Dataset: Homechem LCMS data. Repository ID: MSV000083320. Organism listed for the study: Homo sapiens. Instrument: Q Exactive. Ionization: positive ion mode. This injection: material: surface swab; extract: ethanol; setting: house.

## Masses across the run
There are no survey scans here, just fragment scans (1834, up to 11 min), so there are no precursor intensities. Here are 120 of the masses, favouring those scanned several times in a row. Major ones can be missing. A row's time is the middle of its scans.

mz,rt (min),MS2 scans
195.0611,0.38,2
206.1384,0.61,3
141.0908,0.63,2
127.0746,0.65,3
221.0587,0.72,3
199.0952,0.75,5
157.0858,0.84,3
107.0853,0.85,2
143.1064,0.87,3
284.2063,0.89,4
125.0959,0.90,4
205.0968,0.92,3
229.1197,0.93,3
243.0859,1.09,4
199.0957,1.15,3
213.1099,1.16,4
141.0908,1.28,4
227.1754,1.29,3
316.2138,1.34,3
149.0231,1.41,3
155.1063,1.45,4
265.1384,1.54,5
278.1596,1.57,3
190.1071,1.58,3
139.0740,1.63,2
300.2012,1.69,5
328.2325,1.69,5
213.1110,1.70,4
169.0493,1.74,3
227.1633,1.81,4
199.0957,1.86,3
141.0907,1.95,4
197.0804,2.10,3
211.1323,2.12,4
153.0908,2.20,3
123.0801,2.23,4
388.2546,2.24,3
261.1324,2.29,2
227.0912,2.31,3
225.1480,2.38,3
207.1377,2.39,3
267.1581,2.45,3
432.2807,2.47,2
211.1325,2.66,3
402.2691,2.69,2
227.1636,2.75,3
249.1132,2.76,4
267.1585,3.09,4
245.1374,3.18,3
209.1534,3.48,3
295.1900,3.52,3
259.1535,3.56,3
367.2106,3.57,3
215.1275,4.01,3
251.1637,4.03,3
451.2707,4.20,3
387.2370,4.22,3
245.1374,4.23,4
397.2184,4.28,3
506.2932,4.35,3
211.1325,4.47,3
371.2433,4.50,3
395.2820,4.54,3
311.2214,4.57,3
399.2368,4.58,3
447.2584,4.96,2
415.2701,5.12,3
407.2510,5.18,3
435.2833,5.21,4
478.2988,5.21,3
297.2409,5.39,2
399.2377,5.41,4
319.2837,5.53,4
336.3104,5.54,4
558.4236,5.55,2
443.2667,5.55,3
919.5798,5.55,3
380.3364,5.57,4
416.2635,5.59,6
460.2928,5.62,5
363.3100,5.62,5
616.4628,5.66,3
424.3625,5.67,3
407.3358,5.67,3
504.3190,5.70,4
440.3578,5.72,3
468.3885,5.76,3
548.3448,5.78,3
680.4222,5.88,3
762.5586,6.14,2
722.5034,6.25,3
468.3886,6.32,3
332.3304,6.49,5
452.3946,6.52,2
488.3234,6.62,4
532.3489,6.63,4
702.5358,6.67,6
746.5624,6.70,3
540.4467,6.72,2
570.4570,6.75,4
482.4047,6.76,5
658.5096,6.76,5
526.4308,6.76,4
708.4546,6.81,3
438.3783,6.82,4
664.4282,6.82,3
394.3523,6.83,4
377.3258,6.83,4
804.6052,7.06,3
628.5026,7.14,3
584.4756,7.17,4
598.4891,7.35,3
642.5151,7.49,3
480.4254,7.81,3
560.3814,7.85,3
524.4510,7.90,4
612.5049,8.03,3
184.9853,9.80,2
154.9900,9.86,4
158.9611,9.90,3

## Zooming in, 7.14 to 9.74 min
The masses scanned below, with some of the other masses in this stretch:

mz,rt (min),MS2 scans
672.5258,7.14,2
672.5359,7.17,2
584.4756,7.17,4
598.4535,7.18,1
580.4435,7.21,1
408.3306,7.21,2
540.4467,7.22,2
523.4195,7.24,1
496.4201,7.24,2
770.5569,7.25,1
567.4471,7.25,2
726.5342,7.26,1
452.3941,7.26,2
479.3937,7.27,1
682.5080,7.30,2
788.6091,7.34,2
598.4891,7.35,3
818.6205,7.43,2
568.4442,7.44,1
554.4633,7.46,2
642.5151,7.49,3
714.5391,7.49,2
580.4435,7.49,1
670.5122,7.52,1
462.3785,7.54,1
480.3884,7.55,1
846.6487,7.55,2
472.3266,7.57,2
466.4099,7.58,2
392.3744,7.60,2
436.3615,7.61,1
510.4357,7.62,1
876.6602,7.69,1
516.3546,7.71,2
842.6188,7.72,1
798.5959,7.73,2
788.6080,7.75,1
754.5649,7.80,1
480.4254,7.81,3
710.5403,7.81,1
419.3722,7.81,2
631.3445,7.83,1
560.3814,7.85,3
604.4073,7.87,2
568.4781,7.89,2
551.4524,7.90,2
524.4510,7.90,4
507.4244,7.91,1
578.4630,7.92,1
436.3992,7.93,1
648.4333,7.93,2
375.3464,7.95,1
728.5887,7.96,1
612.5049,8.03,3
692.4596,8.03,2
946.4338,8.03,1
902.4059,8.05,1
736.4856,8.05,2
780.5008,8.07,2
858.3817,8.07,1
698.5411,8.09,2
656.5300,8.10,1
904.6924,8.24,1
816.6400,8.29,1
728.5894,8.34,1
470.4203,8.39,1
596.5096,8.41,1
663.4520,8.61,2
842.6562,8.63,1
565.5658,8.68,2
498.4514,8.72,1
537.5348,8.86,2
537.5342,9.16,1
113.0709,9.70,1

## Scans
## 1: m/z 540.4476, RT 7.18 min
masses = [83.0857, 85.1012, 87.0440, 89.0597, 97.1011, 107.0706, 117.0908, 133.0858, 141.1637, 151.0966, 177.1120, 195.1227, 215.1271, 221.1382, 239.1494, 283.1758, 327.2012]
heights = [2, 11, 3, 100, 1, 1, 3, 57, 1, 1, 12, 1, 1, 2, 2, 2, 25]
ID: Tentatively CCCCCCCCCCCCCCOCCOCCOCCOCCOCCOCCOCCO or a related isomer (C28H58O8, [M+NH4]+). Confidence 0.60. Class: Organooxygen compounds.
Annotated peaks: 327.2012 = C14H31O8+; 85.1012 = C6H13+

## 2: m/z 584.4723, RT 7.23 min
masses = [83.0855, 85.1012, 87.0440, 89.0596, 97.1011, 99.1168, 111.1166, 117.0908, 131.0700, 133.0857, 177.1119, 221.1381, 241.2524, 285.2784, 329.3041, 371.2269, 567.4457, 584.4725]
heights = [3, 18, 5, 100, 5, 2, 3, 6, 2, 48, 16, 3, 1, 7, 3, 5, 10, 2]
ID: Tentatively CCCCCCCCCCCCCCOCCOCCOCCOCCOCCOCCOCCOCCO or a related isomer (C30H62O9, [M+NH4]+). Confidence 0.65. Class: Organooxygen compounds.
Annotated peaks: 584.4725 = C30H66NO9+ (precursor); 567.4457 = C30H63O9+ (NH3 lost); 371.2269 = C16H35O9+; 285.2784 = C18H37O2+; 177.1119 = C8H17O4+; 133.0857 = C6H13O3+; 117.0908 = C6H13O2+; 97.1011 = C7H13+; 89.0596 = C4H9O2+; 87.0440 = C4H7O2+; 85.1012 = C6H13+

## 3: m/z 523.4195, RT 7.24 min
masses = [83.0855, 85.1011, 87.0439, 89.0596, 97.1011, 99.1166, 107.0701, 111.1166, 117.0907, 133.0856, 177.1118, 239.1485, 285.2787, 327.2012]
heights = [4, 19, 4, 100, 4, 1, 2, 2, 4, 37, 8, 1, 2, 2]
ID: Comes out with scan 1, and the two masses fit one molecule, C28H58O8, as [M+NH4]+ there and [M+H]+ here. That would make the ion C28H59O8+.
Annotated peaks: 97.1011 = C7H13+; 87.0439 = C4H7O2+; 85.1011 = C6H13+

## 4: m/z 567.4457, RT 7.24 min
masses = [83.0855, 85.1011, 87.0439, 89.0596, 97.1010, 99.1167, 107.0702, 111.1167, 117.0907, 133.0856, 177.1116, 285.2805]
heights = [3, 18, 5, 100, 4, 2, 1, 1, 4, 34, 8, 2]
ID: Elutes with scan 2, and together they fit one molecule, C30H62O9, as [M+NH4]+ there and [M+H]+ here. The ion is then C30H63O9+.
Annotated peaks: 177.1116 = C8H17O4+; 133.0856 = C6H13O3+; 117.0907 = C6H13O2+; 97.1010 = C7H13+; 89.0596 = C4H9O2+; 87.0439 = C4H7O2+; 85.1011 = C6H13+
Ranked candidates for C30H62O9 [M+H]+: CCCCCCCCCCCCCCOCCOCCOCCOCCOCCOCCOCCOCCO: 24%; CCCCCCCCCCCCOCCOCCOCCOCCOCCOCCOCCOCCOCC: 17%; CCCCCCCCCCCCOCC(C)OCC(C)OCCOCCOCCOCCOCCOCCO: 6%; none of these: 53%

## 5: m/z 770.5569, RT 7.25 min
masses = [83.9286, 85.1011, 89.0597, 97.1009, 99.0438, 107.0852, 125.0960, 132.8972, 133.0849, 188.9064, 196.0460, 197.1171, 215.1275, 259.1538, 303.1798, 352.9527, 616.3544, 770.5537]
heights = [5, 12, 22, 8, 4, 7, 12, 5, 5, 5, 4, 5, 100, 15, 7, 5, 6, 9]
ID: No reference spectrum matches. Formula: undetermined. Fragments with one fitting formula: 125.0960 C8H13O+, 107.0852 C8H11+, 97.1009 C7H13+, 89.0597 C4H9O2+, 85.1011 C6H13+.

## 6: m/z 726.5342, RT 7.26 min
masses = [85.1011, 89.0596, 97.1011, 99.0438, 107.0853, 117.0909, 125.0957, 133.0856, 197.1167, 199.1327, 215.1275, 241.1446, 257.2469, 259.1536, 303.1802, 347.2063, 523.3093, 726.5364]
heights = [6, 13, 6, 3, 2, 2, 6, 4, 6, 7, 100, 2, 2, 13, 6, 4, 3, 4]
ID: Best ion formula, uncertain: C37H76NO12+. Another ion of the same compound would help confirm this. Confidence 0.62.
Annotated peaks: 726.5364 = C37H76NO12+ (precursor); 303.1802 = C15H27O6+; 259.1536 = C13H23O5+; 215.1275 = C11H19O4+; 199.1327 = C11H19O3+; 197.1167 = C11H17O3+; 125.0957 = C8H13O+; 97.1011 = C7H13+; 89.0596 = C4H9O2+; 85.1011 = C6H13+

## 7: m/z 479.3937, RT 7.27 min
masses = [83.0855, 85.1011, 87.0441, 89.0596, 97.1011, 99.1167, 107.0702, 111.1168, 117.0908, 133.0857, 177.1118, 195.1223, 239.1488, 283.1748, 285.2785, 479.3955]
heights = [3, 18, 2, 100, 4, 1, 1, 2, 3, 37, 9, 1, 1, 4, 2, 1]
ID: Composition C26H55O7+; not identified further. Confidence 1.00. Class: Organooxygen compounds.
Annotated peaks: 479.3955 = C26H55O7+ (precursor); 97.1011 = C7H13+; 85.1011 = C6H13+

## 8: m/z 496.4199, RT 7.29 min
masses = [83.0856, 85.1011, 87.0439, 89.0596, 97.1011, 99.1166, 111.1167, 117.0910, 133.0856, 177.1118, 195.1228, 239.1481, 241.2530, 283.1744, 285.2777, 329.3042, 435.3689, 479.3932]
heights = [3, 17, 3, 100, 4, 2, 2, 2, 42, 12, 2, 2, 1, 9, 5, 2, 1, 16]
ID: Tentatively 3,6,9,12,15,18-Hexaoxadotriacontan-1-ol, CCCCCCCCCCCCCCOCCOCCOCCOCCOCCOCCO or a related isomer (C26H54O7, [M+NH4]+). Confidence 0.59. Class: Organooxygen compounds.
Annotated peaks: 479.3932 = C26H55O7+ (NH3 lost); 283.1744 = C12H27O7+; 85.1011 = C6H13+

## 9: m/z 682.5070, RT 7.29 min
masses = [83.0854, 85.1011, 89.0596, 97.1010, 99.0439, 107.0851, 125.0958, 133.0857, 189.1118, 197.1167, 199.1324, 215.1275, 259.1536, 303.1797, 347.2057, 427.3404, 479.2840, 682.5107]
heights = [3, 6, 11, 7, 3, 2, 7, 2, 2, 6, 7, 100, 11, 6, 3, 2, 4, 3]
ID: Likely formula C35H68O11 ([M+NH4]+, ion C35H72NO11+). Confidence 0.89.
Annotated peaks: 682.5107 = C35H72NO11+ (precursor); 303.1797 = C15H27O6+; 259.1536 = C13H23O5+; 215.1275 = C11H19O4+; 199.1324 = C11H19O3+; 197.1167 = C11H17O3+; 125.0958 = C8H13O+; 97.1010 = C7H13+; 89.0596 = C4H9O2+; 85.1011 = C6H13+

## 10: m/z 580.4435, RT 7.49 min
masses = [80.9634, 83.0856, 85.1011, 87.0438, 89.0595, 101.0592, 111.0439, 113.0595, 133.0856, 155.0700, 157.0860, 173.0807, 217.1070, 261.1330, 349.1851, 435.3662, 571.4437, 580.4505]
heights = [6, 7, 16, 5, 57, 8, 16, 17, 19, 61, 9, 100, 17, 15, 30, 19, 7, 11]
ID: Likely formula C30H58O9 ([M+NH4]+, ion C30H62NO9+). Confidence 0.99. Class: Fatty Acyls.
Annotated peaks: 435.3662 = C24H51O6+; 261.1330 = C12H21O6+; 217.1070 = C10H17O5+; 173.0807 = C8H13O4+; 157.0860 = C8H13O3+; 155.0700 = C8H11O3+; 133.0856 = C6H13O3+; 113.0595 = C6H9O2+; 111.0439 = C6H7O2+; 101.0592 = C5H9O2+; 89.0595 = C4H9O2+; 87.0438 = C4H7O2+; 85.1011 = C6H13+; 83.0856 = C6H11+
Ranked candidates for C30H58O9 [M+NH4]+: CCCCCCCCCCCCCCOCCOCCOCCOCCOCCOC(=O)CCCCC(=O)O (in silico): 20%; none of these: 80%

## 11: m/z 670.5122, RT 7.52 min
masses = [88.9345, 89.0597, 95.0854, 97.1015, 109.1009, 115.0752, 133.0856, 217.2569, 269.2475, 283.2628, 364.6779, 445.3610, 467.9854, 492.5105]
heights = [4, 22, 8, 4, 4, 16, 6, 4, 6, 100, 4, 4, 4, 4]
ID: Likely formula C34H68O11 ([M+NH4]+, ion C34H72NO11+). Confidence 0.95. Class: Fatty Acyls.
Annotated peaks: 283.2628 = C18H35O2+; 269.2475 = C17H33O2+; 133.0856 = C6H13O3+; 115.0752 = C6H11O2+; 109.1009 = C8H13+; 97.1015 = C7H13+; 95.0854 = C7H11+; 89.0597 = C4H9O2+
Ranked candidates for C34H68O11 [M+NH4]+: CCCCCCCCCCCCCCCC(=O)OCCOCCOCCOCCOCCOCCOCCOCCOCCO: 51%; none of these: 49%

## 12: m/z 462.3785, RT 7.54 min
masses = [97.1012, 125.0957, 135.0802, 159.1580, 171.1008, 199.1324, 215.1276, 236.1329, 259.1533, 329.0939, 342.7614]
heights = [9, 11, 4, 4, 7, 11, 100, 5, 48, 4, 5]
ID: Composition C25H52NO6+; not identified further. Another ion of the same compound would help confirm this. Confidence 0.94.
Annotated peaks: 215.1276 = C11H19O4+; 199.1324 = C11H19O3+; 171.1008 = C9H15O3+; 135.0802 = C9H11O+; 125.0957 = C8H13O+; 97.1012 = C7H13+

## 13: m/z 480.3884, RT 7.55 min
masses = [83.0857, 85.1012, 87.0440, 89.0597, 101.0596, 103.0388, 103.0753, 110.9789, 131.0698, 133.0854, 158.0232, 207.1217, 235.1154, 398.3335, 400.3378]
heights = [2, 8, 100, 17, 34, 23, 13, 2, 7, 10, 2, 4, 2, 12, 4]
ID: Likely formula C25H50O7 ([M+NH4]+, ion C25H54NO7+). Confidence 0.90.
Annotated peaks: 207.1217 = C9H19O5+; 131.0698 = C6H11O3+; 103.0753 = C5H11O2+; 103.0388 = C4H7O3+; 101.0596 = C5H9O2+; 87.0440 = C4H7O2+; 85.1012 = C6H13+
Ranked candidates for C25H50O7 [M+NH4]+: CCCCCCCCCCCCCCCOCCOCCOCCOCCOCC(=O)O: 8%; CCCCCCCCCCCCCCCOC(=O)COCCOCCOCCOCCO (in silico): 3%; CCCCCCCCCCCCCOCCOCCOCCOCCOCCC(=O)OC: 3%; CCCCCCCCCCCCCOCCOCCOCCOCCOCCOC(C)=O: 3%; none of these: 83%

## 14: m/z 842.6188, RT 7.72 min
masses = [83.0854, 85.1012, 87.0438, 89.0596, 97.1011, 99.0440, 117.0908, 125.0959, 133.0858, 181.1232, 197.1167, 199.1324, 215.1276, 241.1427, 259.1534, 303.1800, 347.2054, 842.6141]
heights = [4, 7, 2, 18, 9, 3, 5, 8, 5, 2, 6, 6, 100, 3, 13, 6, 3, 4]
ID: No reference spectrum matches. Formula: undetermined. Fragments with one fitting formula: 125.0959 C8H13O+, 117.0908 C6H13O2+, 97.1011 C7H13+, 89.0596 C4H9O2+, 85.1012 C6H13+.

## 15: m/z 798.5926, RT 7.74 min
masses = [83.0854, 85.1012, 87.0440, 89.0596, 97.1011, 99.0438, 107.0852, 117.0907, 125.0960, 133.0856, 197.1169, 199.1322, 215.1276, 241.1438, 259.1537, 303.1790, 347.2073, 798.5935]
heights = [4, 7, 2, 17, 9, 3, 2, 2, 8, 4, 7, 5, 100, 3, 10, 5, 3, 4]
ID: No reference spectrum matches. Formula: undetermined. Fragments with one fitting formula: 125.0960 C8H13O+, 97.1011 C7H13+, 89.0596 C4H9O2+, 85.1012 C6H13+.

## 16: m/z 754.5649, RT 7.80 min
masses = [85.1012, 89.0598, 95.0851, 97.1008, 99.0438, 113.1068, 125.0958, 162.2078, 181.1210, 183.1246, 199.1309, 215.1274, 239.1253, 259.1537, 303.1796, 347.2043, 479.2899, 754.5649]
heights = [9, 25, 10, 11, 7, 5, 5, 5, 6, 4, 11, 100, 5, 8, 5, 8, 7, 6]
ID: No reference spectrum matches. Formula: undetermined. Fragments with one fitting formula: 125.0958 C8H13O+, 99.0438 C5H7O2+, 97.1008 C7H13+, 95.0851 C7H11+, 89.0598 C4H9O2+, 85.1012 C6H13+.

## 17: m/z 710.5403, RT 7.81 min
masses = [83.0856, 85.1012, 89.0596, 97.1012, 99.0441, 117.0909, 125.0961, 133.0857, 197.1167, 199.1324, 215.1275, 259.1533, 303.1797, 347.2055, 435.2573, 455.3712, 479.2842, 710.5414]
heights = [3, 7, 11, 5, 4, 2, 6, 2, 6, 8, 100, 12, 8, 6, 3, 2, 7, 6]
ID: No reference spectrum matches. Formula: undetermined. Fragments with one fitting formula: 125.0961 C8H13O+, 97.1012 C7H13+, 89.0596 C4H9O2+, 85.1012 C6H13+.

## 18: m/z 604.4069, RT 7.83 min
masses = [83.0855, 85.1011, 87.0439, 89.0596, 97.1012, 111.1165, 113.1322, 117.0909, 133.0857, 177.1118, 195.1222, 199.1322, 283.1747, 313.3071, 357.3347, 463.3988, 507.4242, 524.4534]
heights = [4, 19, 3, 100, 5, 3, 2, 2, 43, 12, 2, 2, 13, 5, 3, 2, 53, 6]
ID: Tentatively CCCCCCCCCCCCCCCCOCCOCCOCCOCCOCCOCCOS(=O)(=O)O or a related isomer (C28H58O10S, [M+NH4]+). Confidence 0.70. Class: Organic sulfuric acids and derivatives.
Annotated peaks: 507.4242 = C28H59O7+ (H3NO3S lost); 283.1747 = C12H27O7+; 177.1118 = C8H17O4+; 133.0857 = C6H13O3+; 97.1012 = C7H13+; 89.0596 = C4H9O2+; 85.1011 = C6H13+; 83.0855 = C6H11+

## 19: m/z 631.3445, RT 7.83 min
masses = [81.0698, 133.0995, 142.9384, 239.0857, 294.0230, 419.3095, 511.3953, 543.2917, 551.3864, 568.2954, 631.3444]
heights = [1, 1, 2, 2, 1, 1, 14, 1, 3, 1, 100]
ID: Appears at about the same time as scan 18, and together they fit one molecule, C28H58O10S, as [M+NH4]+ there and [M+2Na-H]+ here. From this scan alone: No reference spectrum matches. Formula: undetermined. Mass differences fit SO3 to 551.3864. Fragments with one fitting formula: 81.0698 C6H9+.

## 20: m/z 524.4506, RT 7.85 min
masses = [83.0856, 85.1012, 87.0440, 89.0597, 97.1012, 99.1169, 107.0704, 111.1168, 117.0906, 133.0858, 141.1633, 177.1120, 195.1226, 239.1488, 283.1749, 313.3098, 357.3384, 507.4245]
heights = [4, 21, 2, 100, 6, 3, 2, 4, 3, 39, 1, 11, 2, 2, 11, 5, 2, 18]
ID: Tentatively CCCCCCCCCCCCCCCCOCCOCCOCCOCCOCCOCCO or a related isomer (C28H58O7, [M+NH4]+). Confidence 0.57.
Annotated peaks: 507.4245 = C28H59O7+ (NH3 lost); 283.1749 = C12H27O7+; 97.1012 = C7H13+; 85.1012 = C6H13+

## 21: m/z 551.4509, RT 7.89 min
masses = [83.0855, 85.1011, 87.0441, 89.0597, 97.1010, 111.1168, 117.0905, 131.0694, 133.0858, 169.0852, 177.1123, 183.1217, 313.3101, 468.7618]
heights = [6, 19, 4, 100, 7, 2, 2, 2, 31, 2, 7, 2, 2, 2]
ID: Composition C30H63O8+; not identified further. Confidence 0.98. Class: Organooxygen compounds.
Annotated peaks: 97.1010 = C7H13+; 87.0441 = C4H7O2+; 85.1011 = C6H13+; 83.0855 = C6H11+

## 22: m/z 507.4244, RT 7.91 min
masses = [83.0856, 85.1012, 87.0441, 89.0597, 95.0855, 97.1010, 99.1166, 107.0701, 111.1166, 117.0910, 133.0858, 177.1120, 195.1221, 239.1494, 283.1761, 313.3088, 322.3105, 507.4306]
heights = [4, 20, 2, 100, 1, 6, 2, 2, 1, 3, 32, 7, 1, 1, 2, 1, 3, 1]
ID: Appears at about the same time as scan 20, and the two masses fit one molecule, C28H58O7, as [M+NH4]+ there and [M+H]+ here. The ion is then C28H59O7+.
Annotated peaks: 507.4306 = C28H59O7+ (precursor); 97.1010 = C7H13+; 85.1012 = C6H13+
Ranked candidates for C28H58O7 [M+H]+: CCCCCCCCCCCCCCCCOCCOCCOCCOCCOCCOCCO: 44%; none of these: 56%

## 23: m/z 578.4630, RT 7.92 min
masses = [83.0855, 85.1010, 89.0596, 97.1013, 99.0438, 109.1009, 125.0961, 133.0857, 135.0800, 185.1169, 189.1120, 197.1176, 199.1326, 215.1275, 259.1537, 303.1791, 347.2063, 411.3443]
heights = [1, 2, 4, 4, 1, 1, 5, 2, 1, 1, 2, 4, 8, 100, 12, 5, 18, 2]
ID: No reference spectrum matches. Tentative formulas, best first: C31H64NO8+ 0.20. Fragments with one fitting formula: 125.0961 C8H13O+.

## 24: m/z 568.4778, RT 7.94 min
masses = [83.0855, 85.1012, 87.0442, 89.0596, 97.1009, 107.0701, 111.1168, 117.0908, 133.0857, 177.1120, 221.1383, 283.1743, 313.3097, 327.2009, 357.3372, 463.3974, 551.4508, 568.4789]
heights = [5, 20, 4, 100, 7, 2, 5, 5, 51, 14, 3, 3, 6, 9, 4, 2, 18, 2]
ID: Tentatively CCCCCCCCCCCCCCCCOCCOCCOCCOCCOCCOCCOCCO or a related isomer (C30H62O8, [M+NH4]+). Confidence 0.70.
Annotated peaks: 568.4789 = C30H66NO8+ (precursor); 551.4508 = C30H63O8+ (NH3 lost); 327.2009 = C14H31O8+; 117.0908 = C6H13O2+; 111.1168 = C8H15+; 97.1009 = C7H13+; 87.0442 = C4H7O2+; 85.1012 = C6H13+; 83.0855 = C6H11+

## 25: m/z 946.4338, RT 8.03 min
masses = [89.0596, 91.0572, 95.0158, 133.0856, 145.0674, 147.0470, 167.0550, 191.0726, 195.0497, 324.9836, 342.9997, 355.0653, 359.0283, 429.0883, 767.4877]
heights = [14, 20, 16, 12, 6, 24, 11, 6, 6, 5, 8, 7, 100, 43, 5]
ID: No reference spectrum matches. Formula: undetermined. Fragments with one fitting formula: 133.0856 C6H13O3+, 89.0596 C4H9O2+.

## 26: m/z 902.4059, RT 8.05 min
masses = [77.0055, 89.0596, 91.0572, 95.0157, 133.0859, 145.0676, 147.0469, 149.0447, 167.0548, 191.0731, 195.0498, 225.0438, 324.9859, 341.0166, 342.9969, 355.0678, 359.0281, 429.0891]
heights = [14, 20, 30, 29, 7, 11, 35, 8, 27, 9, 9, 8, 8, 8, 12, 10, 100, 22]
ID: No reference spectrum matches. Formula: undetermined. Fragments with one fitting formula: 133.0859 C6H13O3+, 89.0596 C4H9O2+.

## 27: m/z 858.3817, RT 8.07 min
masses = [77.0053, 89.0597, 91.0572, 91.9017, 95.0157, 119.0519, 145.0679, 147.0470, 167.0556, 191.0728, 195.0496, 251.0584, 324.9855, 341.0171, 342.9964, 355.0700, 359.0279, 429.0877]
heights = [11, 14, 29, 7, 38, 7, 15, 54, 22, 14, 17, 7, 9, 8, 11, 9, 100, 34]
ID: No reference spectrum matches. Formula: undetermined. Fragments with one fitting formula: 89.0597 C4H9O2+.

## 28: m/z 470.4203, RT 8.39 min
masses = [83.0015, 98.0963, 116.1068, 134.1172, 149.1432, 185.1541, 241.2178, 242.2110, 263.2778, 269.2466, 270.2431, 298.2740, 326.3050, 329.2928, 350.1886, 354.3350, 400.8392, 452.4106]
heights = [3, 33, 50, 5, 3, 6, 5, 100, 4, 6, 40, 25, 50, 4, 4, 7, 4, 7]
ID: Likely formula C28H55NO4 ([M+H]+, ion C28H56NO4+). Confidence 0.95. Class: Fatty Acyls.
Annotated peaks: 452.4106 = C28H54NO3+ (H2O lost); 354.3350 = C22H44NO2+; 326.3050 = C20H40NO2+; 298.2740 = C18H36NO2+; 270.2431 = C16H32NO2+; 269.2466 = C17H33O2+; 242.2110 = C14H28NO2+; 185.1541 = C11H21O2+; 134.1172 = C6H16NO2+; 116.1068 = C6H14NO+; 98.0963 = C6H12N+

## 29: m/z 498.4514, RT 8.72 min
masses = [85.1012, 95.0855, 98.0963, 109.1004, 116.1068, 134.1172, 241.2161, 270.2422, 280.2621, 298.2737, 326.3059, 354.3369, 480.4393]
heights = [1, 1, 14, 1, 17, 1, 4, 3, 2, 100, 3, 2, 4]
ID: Composition C30H60NO4+; not identified further. Confidence 1.00. Class: Fatty Acyls.
Annotated peaks: 298.2737 = C18H36NO2+; 116.1068 = C6H14NO+; 98.0963 = C6H12N+

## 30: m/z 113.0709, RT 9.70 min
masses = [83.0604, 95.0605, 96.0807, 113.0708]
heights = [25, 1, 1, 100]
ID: Composition C5H9N2O+; not identified further. Confidence 1.00.
Annotated peaks: 113.0708 = C5H9N2O+ (precursor); 83.0604 = C4H7N2+ (CH2O lost)
Ranked candidates for C5H8N2O [M+H]+: 2H-pyrimidin-1-ylmethanol, OCN1C=CC=NC1: 24%; N#CCCN1COC1 (in silico): 3%; none of these: 73%

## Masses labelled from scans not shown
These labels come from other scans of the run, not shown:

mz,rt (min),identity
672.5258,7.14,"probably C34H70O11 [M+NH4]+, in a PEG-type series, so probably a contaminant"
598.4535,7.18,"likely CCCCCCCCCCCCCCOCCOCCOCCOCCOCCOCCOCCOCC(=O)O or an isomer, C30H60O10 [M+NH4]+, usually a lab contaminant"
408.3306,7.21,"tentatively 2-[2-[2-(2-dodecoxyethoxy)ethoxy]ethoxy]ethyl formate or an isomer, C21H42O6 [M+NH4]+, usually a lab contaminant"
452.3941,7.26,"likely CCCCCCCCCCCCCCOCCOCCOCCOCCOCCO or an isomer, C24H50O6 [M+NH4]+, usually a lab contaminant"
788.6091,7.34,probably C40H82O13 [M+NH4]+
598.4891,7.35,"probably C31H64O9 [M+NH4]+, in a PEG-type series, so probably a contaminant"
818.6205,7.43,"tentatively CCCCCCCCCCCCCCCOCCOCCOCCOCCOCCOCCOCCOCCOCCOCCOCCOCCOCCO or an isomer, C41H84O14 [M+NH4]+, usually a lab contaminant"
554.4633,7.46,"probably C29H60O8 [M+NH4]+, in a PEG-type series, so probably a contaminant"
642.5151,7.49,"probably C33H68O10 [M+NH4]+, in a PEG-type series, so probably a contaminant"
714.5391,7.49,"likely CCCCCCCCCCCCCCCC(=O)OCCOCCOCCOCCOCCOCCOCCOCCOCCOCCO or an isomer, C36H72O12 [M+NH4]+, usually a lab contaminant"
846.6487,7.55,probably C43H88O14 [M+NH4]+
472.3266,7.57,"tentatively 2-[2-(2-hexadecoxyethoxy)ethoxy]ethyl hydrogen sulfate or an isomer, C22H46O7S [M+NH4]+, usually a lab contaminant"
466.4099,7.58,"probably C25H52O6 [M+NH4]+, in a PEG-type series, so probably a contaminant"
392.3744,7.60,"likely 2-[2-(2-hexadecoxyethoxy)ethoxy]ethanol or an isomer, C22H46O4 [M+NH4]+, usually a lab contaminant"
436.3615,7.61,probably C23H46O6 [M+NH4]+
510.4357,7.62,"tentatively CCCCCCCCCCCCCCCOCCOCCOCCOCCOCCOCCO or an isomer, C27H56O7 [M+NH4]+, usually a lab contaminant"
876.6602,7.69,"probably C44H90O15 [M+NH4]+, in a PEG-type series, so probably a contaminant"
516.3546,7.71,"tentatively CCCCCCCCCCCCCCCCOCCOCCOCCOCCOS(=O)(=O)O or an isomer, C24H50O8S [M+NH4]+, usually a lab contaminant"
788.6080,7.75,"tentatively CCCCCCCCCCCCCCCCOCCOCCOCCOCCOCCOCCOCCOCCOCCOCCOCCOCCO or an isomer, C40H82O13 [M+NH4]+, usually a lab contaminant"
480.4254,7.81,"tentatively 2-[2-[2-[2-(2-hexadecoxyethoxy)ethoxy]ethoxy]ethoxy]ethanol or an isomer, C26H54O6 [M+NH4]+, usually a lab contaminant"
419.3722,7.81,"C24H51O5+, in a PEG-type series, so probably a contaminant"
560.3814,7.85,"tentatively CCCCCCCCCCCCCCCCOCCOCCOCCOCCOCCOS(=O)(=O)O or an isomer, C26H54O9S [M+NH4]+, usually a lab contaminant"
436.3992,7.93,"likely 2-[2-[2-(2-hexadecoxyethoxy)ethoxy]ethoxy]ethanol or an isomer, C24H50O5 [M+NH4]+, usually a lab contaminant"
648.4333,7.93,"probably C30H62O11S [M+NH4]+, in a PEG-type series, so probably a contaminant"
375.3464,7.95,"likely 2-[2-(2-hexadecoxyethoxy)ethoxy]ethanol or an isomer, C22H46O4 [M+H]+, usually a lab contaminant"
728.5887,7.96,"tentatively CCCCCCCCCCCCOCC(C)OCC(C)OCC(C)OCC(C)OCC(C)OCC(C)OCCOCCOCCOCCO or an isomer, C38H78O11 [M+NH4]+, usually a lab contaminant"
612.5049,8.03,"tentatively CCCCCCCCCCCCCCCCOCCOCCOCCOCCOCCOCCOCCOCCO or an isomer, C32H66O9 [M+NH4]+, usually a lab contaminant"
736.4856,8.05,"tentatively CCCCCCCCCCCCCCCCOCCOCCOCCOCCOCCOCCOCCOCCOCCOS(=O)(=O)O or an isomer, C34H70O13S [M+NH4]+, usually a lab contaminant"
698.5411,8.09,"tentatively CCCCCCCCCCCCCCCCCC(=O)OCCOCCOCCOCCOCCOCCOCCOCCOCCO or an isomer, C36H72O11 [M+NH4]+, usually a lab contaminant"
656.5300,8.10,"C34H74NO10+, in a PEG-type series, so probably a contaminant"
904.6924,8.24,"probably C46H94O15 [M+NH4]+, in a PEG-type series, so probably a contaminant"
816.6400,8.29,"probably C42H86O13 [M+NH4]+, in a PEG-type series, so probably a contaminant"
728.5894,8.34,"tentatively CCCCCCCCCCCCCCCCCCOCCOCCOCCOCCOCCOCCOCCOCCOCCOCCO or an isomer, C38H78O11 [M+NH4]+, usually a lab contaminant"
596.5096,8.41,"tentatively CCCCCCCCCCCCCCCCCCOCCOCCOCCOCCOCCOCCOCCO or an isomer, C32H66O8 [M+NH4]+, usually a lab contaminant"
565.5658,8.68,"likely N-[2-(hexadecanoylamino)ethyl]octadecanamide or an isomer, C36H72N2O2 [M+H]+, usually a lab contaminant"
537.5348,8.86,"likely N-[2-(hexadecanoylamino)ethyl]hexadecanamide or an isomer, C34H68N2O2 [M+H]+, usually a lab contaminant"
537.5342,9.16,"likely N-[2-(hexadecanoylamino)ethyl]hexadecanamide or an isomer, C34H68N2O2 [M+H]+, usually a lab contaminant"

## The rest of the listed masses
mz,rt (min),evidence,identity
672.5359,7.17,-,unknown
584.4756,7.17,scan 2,"tentatively CCCCCCCCCCCCCCOCCOCCOCCOCCOCCOCCOCCOCCO or an isomer, C30H62O9 [M+NH4]+, usually a lab contaminant"
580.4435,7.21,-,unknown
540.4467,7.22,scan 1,"tentatively CCCCCCCCCCCCCCOCCOCCOCCOCCOCCOCCOCCO or an isomer, C28H58O8 [M+NH4]+, usually a lab contaminant"
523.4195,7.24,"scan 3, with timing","probably [M+H]+ of the molecule that gives 540.4467 (tentatively CCCCCCCCCCCCCCOCCOCCOCCOCCOCCOCCOCCO or an isomer), usually a lab contaminant"
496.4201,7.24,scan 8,"tentatively 3,6,9,12,15,18-Hexaoxadotriacontan-1-ol or an isomer, C26H54O7 [M+NH4]+, usually a lab contaminant"
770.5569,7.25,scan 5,unknown
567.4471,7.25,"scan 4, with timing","probably [M+H]+ of the molecule that gives 584.4756 (tentatively CCCCCCCCCCCCCCOCCOCCOCCOCCOCCOCCOCCOCCO or an isomer), usually a lab contaminant"
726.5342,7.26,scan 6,tentatively C37H76NO12+
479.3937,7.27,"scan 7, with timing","probably [M+H]+ of the molecule that gives 496.4201 (tentatively 3,6,9,12,15,18-Hexaoxadotriacontan-1-ol or an isomer), usually a lab contaminant"
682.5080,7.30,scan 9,probably C35H68O11 [M+NH4]+
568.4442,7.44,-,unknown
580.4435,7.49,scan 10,probably C30H58O9 [M+NH4]+
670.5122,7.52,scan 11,probably C34H68O11 [M+NH4]+
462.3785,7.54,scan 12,probably C25H52NO6+
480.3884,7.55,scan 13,probably C25H50O7 [M+NH4]+
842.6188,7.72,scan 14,unknown
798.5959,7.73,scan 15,unknown
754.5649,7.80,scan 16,unknown
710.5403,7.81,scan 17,unknown
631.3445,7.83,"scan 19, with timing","probably [M+2Na-H]+ of the molecule that gives 604.4073 (C28H58O10S), usually a lab contaminant"
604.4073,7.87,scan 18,"tentatively CCCCCCCCCCCCCCCCOCCOCCOCCOCCOCCOCCOS(=O)(=O)O or an isomer, C28H58O10S [M+NH4]+, usually a lab contaminant"
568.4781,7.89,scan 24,"tentatively CCCCCCCCCCCCCCCCOCCOCCOCCOCCOCCOCCOCCO or an isomer, C30H62O8 [M+NH4]+, usually a lab contaminant"
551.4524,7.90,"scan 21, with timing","probably [M+H]+ of the molecule that gives 568.4781 (tentatively CCCCCCCCCCCCCCCCOCCOCCOCCOCCOCCOCCOCCO or an isomer), usually a lab contaminant"
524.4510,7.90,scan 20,"tentatively CCCCCCCCCCCCCCCCOCCOCCOCCOCCOCCOCCO or an isomer, C28H58O7 [M+NH4]+, usually a lab contaminant"
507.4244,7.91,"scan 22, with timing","probably [M+H]+ of the molecule that gives 524.4510 (tentatively CCCCCCCCCCCCCCCCOCCOCCOCCOCCOCCOCCO or an isomer), usually a lab contaminant"
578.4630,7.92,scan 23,unknown
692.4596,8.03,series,"likely an ethoxylated polymer, one of a series 44.026 Da apart in neutral mass"
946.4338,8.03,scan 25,unknown
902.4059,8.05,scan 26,unknown
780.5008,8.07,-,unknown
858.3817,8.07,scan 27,unknown
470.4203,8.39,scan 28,probably C28H55NO4 [M+H]+
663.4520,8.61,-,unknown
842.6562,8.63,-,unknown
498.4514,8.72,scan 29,C30H60NO4+
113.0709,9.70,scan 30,C5H9N2O+

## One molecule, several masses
- At 7.17 min, 2 masses probably come from one molecule, tentatively CCCCCCCCCCCCCCOCCOCCOCCOCCOCCOCCOCCOCCO or an isomer (C30H62O9), usually a lab contaminant: 584.4756 [M+NH4]+ and 567.4471 [M+H]+.
- At 7.22 min, 2 masses probably come from one molecule, tentatively CCCCCCCCCCCCCCOCCOCCOCCOCCOCCOCCOCCO or an isomer (C28H58O8), usually a lab contaminant: 540.4467 [M+NH4]+ and 523.4195 [M+H]+.
- At 7.24 min, 2 masses probably come from one molecule, tentatively 3,6,9,12,15,18-Hexaoxadotriacontan-1-ol or an isomer (C26H54O7), usually a lab contaminant: 496.4201 [M+NH4]+ and 479.3937 [M+H]+.
- At 7.87 min, 2 masses probably come from one molecule, tentatively CCCCCCCCCCCCCCCCOCCOCCOCCOCCOCCOCCOS(=O)(=O)O or an isomer (C28H58O10S), usually a lab contaminant: 604.4073 [M+NH4]+ and 631.3445 [M+2Na-H]+.
- At 7.89 min, 2 masses probably come from one molecule, tentatively CCCCCCCCCCCCCCCCOCCOCCOCCOCCOCCOCCOCCO or an isomer (C30H62O8), usually a lab contaminant: 568.4781 [M+NH4]+ and 551.4524 [M+H]+.
- At 7.90 min, 2 masses probably come from one molecule, tentatively CCCCCCCCCCCCCCCCOCCOCCOCCOCCOCCOCCO or an isomer (C28H58O7), usually a lab contaminant: 524.4510 [M+NH4]+ and 507.4244 [M+H]+.